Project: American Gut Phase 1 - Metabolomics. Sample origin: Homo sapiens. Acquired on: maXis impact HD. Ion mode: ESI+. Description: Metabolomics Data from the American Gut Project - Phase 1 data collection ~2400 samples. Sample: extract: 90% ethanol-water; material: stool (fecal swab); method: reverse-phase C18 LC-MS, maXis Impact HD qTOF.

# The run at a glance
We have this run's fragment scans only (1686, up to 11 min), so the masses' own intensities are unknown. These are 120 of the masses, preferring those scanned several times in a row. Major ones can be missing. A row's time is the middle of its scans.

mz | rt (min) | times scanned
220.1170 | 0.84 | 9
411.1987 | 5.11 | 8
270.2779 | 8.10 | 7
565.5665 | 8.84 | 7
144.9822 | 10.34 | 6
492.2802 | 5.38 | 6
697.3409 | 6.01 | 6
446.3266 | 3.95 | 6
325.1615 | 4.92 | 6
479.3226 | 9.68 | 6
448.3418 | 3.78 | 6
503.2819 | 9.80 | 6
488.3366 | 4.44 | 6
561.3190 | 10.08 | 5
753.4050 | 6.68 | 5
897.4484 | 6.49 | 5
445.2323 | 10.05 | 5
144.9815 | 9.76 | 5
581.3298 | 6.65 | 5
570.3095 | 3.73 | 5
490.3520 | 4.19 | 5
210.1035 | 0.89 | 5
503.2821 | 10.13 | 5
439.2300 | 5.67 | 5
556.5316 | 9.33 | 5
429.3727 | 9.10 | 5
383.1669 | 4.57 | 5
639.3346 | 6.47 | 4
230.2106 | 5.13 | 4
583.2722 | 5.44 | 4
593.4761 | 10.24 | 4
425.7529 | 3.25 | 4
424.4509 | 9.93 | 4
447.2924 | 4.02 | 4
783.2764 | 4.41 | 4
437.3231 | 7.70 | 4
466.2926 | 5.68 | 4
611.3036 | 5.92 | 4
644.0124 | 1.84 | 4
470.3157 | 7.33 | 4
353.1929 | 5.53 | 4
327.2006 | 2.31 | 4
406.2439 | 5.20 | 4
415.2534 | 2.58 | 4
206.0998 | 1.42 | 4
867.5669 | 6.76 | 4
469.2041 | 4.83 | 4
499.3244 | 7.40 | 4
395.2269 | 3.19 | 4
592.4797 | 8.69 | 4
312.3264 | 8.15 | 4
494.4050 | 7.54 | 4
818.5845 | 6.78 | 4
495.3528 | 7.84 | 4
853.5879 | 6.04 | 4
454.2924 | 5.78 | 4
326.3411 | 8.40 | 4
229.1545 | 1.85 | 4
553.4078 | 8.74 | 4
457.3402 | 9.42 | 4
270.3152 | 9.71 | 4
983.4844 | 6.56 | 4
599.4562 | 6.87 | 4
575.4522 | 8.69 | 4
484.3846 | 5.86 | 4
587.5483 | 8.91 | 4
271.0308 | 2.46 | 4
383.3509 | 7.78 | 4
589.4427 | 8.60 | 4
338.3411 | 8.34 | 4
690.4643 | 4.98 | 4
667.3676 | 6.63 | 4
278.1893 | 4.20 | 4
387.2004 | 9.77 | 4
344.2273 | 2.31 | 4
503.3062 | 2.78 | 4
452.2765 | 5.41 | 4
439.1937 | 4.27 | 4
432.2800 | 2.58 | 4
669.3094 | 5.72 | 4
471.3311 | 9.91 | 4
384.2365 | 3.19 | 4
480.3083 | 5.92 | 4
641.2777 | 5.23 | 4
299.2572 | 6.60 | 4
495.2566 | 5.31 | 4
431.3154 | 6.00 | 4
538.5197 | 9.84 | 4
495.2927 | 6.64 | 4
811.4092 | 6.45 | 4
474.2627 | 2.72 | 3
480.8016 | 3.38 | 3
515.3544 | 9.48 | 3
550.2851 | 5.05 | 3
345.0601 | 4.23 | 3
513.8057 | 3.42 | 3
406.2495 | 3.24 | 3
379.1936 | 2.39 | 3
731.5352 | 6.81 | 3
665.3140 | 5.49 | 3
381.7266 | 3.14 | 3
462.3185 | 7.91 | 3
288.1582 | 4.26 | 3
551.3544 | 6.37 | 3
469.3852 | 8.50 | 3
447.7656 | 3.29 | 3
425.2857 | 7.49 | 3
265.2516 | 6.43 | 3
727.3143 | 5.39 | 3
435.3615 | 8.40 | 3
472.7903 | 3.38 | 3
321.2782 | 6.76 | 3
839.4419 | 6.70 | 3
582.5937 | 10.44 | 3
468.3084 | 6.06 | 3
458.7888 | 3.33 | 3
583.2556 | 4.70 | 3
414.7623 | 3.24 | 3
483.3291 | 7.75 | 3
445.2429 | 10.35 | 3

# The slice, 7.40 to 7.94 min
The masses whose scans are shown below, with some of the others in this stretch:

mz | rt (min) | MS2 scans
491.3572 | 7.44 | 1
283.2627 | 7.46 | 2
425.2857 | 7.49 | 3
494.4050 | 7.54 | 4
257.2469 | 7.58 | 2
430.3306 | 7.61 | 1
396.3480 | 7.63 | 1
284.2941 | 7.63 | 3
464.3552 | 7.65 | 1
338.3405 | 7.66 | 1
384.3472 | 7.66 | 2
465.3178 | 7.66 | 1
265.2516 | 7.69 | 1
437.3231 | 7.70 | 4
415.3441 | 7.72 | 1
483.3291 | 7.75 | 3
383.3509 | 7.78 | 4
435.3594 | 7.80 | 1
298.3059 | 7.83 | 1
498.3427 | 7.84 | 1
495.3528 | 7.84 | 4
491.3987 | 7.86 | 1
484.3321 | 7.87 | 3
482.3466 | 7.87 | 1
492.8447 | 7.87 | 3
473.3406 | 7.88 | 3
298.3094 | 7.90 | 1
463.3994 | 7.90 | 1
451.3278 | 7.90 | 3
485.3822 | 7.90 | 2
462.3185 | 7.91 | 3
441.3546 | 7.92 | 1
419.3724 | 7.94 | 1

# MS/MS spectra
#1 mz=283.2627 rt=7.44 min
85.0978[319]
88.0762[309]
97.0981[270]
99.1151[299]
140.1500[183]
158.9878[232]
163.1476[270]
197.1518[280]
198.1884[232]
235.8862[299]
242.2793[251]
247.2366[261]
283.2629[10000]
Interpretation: Composition C18H35O2+; not identified further. A better scan would help confirm this.

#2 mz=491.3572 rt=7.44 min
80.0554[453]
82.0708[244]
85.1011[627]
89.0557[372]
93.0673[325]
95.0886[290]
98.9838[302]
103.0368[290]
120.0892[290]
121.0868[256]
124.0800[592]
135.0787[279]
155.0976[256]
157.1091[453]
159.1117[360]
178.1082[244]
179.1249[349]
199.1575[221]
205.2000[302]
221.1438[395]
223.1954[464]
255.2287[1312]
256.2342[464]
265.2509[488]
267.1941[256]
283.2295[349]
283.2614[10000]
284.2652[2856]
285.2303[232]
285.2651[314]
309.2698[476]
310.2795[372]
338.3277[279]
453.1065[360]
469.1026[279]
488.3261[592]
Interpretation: Ion formula probably C26H51O8+.
Ranked candidates for C26H50O8 [M+H]+:
CCCCCCCCCCCCCCCCC(CC)C(=O)OC1(O)OC(CO)C(O)C(O)C1O 7%
CCCCCCCCCCCCCCCC(=O)OCCOCCOCCOCCOCC(=O)O 6%
something else 87%
Peak formulas, by exact mass:
85.1011 C6H13+
265.2509 C18H33O+
283.2614 C18H35O2+

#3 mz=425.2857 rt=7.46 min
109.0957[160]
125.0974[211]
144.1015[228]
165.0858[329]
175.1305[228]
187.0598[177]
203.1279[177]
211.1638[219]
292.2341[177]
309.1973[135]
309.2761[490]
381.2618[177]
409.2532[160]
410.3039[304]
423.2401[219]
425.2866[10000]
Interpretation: Ion formula probably C22H42NaO6+. A better scan would help confirm this.

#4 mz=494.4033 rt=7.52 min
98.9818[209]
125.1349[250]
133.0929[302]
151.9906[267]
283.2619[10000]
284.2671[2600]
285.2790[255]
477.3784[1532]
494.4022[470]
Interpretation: Composition C26H56NO7+; not identified further. Much of the strong signal is not assigned to this ion.

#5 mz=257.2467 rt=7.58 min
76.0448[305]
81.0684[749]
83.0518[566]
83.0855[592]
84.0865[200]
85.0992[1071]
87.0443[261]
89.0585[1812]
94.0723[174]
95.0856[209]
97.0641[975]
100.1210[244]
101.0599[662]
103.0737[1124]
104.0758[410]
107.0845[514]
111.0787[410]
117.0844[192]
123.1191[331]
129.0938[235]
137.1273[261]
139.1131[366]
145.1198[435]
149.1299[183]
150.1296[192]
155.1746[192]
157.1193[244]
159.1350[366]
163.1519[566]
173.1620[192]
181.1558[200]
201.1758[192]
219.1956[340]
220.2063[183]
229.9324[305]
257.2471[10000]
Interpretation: Composition C16H33O2+; not identified further.

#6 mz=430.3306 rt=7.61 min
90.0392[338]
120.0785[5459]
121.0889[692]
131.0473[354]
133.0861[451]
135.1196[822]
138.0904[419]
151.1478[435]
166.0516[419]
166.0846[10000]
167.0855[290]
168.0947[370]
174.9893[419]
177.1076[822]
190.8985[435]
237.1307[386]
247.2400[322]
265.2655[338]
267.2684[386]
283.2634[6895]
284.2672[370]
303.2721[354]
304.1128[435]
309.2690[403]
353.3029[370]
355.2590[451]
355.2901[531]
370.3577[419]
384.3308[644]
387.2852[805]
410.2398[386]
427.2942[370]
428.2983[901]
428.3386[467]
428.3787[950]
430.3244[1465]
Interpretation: Composition C27H44NO3+; not identified further. A better scan would help confirm this.
Peak formulas, by exact mass:
138.0904 C8H12NO+
151.1478 C11H19+
283.2634 C18H35O2+ (C9H9NO lost)

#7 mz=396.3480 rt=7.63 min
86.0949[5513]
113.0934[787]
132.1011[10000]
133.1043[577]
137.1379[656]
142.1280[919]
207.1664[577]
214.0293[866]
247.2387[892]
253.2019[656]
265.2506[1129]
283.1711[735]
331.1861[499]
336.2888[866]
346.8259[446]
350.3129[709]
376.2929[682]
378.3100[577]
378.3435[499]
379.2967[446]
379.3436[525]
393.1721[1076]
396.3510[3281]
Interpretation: Tentatively the lipid FA 18:1 amide of leucine (C24H45NO3, [M+H]+). A better scan would help confirm this.
Peak formulas, by exact mass:
132.1011 C6H14NO2+
265.2506 C18H33O+ (C6H13NO2 lost)
336.2888 C21H38NO2+ (C3H8O lost)
396.3510 precursor

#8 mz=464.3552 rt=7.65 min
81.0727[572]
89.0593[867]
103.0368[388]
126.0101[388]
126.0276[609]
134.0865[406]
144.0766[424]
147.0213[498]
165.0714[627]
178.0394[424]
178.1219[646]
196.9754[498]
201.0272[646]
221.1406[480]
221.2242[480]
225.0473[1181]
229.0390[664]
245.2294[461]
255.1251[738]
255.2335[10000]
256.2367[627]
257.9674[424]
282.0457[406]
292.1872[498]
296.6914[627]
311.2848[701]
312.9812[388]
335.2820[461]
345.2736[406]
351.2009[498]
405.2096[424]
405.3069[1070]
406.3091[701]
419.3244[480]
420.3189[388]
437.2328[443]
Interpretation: Ion formula probably C24H50NO7+. A better scan would help confirm this.

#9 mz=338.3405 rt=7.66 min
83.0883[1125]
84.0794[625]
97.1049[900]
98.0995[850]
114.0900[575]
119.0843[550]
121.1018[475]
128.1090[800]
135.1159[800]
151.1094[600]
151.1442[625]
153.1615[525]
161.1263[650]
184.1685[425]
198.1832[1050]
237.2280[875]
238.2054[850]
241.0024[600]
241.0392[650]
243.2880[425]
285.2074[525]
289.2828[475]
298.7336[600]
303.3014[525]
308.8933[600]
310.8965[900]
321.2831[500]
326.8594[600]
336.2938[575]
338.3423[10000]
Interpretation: Composition C22H44NO+; not identified further. A better scan would help confirm this.

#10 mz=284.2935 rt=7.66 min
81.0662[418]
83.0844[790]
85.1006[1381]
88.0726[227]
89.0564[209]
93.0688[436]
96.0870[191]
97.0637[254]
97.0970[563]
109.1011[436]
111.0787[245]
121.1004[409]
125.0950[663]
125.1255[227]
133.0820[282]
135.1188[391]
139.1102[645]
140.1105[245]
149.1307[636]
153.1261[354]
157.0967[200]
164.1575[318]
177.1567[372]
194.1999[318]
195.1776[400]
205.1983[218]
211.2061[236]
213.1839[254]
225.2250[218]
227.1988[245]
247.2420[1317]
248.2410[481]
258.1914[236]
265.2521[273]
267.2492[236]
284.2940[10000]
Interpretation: Ion formula probably C18H38NO+.

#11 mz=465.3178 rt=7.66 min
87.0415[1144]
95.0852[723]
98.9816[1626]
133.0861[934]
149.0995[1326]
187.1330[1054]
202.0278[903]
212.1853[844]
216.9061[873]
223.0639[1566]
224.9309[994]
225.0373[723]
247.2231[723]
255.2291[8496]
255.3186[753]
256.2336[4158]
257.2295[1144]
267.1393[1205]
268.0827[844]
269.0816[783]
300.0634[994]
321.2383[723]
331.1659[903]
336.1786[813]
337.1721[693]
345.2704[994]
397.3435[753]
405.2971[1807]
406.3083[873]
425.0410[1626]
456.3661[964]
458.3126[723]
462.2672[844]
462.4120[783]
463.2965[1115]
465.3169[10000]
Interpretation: Ion formula probably C25H46NaO6+. A better scan would help confirm this.

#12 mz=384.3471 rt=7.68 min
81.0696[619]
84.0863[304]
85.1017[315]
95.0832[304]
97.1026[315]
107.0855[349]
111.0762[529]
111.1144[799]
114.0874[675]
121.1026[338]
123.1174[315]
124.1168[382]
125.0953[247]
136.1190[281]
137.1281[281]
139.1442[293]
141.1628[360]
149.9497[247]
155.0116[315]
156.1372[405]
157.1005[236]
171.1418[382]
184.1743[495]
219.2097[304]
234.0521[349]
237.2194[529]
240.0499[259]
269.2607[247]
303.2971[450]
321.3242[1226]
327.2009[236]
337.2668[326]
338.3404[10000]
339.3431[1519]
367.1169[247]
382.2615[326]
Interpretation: Likely formula C23H45NO3 ([M+H]+, ion C23H46NO3+).
Peak formulas, by exact mass:
81.0696 C6H9+
156.1372 C9H18NO+
237.2194 C16H29O+ (C7H17NO2 lost)
338.3404 C22H44NO+ (CH2O2 lost)

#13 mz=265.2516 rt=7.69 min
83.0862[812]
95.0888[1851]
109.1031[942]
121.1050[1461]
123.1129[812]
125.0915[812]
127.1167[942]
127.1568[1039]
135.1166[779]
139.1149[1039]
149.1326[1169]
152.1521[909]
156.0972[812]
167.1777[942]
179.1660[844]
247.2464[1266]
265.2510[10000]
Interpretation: Ion formula probably C18H33O+.

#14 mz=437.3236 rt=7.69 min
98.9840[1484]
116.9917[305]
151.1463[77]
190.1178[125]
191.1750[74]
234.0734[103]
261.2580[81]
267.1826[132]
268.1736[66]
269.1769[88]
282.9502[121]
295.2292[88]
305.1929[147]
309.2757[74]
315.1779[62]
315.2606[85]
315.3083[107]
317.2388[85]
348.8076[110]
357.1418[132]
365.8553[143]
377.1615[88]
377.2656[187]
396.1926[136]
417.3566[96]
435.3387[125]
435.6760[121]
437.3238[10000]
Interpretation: Ion formula probably C24H46NaO5+. Another ion of the same compound would help confirm this.
Peak formulas, by exact mass:
261.2580 C19H33+
309.2757 C18H38NaO2+ (C6H8O3 lost)
377.2656 C21H38NaO4+ (C3H8O lost)
437.3238 precursor

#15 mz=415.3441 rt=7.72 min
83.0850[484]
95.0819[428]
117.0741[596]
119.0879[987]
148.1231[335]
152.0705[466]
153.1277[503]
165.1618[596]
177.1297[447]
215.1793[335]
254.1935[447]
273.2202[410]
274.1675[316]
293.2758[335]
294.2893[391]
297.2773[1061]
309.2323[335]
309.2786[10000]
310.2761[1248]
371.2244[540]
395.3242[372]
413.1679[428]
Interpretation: Tentatively 2-[2-(2-hydroxyethoxy)ethoxy]ethyl (Z)-octadec-9-enoate, CCCCCCCCC=CCCCCCCCC(=O)OCCOCCOCCO or a related isomer (C24H46O5, [M+H]+). Likely class: Fatty Acyls. A better scan would help confirm this.
Peak formulas, by exact mass:
83.0850 C6H11+
153.1277 C10H17O+
297.2773 C19H37O2+ (C5H10O3 lost)
309.2786 C20H37O2+ (C4H10O3 lost)

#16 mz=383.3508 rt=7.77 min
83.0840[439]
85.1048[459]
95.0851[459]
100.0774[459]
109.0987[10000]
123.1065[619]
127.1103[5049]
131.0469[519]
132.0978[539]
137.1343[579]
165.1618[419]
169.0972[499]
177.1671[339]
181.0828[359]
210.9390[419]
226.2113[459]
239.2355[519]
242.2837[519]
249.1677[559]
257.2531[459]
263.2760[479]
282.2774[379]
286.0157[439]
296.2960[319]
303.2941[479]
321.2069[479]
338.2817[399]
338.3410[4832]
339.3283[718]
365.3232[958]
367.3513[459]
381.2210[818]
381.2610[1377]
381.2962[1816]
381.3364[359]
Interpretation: Ion formula probably C24H47O3+. Much of the strong signal is not assigned to this ion.

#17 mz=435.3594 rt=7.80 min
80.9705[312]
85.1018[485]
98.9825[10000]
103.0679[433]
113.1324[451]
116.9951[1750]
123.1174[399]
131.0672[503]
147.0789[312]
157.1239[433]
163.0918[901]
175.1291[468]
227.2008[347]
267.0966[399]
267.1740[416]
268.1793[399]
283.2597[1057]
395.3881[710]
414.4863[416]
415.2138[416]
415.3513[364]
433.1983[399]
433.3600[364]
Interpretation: Composition C24H52O4P+; not identified further. A better scan would help confirm this. Much of the strong signal is not assigned to this ion.

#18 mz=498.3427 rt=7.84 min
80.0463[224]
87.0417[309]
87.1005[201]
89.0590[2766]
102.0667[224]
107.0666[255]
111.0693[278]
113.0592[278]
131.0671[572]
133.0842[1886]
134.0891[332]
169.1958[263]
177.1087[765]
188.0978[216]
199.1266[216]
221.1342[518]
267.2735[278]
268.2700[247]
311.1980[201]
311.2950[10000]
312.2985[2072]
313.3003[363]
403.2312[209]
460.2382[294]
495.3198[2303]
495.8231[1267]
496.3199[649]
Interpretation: Ion formula probably C27H48NO7+. This spectrum alone may not be enough to confirm it.
Peak formulas, by exact mass:
311.2950 C20H39O2+ (C7H9NO5 lost)

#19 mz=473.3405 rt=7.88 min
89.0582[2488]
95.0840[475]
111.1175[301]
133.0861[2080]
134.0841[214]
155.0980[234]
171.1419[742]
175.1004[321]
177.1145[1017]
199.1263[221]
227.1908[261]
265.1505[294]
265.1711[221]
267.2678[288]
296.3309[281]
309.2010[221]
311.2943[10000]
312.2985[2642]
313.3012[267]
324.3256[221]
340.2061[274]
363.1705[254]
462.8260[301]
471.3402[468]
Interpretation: Tentatively Phylloquinone, CC(=CCC1=C(C)C(=O)c2ccccc2C1=O)CCCC(C)CCCC(C)CCCC(C)C or a related isomer (C31H46O2, [M+Na]+). A better scan would help confirm this.
Peak formulas, by exact mass:
311.2943 C20H39O2+ (C11H7Na lost)

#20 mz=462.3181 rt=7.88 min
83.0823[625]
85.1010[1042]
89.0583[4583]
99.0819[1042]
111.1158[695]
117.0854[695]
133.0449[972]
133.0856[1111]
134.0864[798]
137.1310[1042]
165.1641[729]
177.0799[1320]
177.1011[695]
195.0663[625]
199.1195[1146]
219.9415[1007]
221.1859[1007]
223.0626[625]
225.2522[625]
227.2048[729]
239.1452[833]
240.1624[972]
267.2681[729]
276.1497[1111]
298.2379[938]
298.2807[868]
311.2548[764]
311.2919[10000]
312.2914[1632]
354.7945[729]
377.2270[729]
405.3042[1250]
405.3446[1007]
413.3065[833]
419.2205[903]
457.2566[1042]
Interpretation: Ion formula probably C27H44NO5+. A better scan would help confirm this.

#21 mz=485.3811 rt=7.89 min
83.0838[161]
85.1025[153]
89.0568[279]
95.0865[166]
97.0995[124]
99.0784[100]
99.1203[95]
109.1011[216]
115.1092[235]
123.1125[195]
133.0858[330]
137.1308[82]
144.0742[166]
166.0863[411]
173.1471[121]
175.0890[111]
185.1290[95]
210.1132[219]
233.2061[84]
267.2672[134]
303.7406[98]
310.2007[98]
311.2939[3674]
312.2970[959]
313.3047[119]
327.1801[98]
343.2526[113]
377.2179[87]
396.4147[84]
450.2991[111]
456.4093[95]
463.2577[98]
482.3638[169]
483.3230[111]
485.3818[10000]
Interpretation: Ion formula probably C28H53O6+. A better scan would help confirm this.
Peak formulas, by exact mass:
109.1011 C8H13+
311.2939 C20H39O2+ (C8H14O4 lost)
485.3818 precursor

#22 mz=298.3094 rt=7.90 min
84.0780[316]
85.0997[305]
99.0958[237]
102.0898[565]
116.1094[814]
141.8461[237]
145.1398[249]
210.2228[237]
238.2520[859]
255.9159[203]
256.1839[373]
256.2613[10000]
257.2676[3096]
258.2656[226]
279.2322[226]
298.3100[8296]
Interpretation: Composition C19H40NO+; not identified further. A better scan would help confirm this.

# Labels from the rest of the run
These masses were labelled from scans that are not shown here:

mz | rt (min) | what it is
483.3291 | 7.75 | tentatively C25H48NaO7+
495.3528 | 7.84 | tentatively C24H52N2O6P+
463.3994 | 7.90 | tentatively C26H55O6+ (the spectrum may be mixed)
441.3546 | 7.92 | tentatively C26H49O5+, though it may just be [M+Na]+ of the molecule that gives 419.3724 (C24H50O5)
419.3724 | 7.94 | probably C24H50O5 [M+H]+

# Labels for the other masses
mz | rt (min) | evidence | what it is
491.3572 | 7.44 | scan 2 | tentatively C26H51O8+
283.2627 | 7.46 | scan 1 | probably C18H35O2+
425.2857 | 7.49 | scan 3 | tentatively C22H42NaO6+
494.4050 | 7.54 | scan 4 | probably C26H56NO7+ (the spectrum may be mixed)
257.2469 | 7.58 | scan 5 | probably C16H33O2+
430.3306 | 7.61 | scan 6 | probably C27H44NO3+
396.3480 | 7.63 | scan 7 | tentatively FA 18:1 amide of leucine, C24H45NO3 [M+H]+
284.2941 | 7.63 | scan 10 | tentatively C18H38NO+
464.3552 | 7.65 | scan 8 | tentatively C24H50NO7+
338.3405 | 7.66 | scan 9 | probably C22H44NO+
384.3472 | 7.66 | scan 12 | probably C23H45NO3 [M+H]+
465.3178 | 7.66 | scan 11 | tentatively C25H46NaO6+
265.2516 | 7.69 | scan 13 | tentatively C18H33O+
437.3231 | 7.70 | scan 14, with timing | probably [M+Na]+ of the molecule that gives 415.3441 (C24H46O5), usually a lab contaminant
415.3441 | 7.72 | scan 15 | tentatively 2-[2-(2-hydroxyethoxy)ethoxy]ethyl (Z)-octadec-9-enoate or an isomer, C24H46O5 [M+H]+, usually a lab contaminant
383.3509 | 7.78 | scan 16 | tentatively C24H47O3+ (the spectrum may be mixed)
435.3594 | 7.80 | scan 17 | probably C24H52O4P+ (the spectrum may be mixed)
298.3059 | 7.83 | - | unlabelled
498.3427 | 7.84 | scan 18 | tentatively C27H48NO7+
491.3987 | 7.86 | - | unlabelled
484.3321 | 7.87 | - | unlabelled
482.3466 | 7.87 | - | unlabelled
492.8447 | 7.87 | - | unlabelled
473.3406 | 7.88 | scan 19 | tentatively Phylloquinone or an isomer, C31H46O2 [M+Na]+
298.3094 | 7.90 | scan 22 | probably C19H40NO+
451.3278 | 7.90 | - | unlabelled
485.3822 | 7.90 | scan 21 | tentatively C28H53O6+
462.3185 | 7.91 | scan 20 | tentatively C27H44NO5+

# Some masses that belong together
- At 7.72 min, 2 masses probably come from one molecule, tentatively 2-[2-(2-hydroxyethoxy)ethoxy]ethyl (Z)-octadec-9-enoate or an isomer (C24H46O5), usually a lab contaminant: 415.3441 [M+H]+ and 437.3231 [M+Na]+.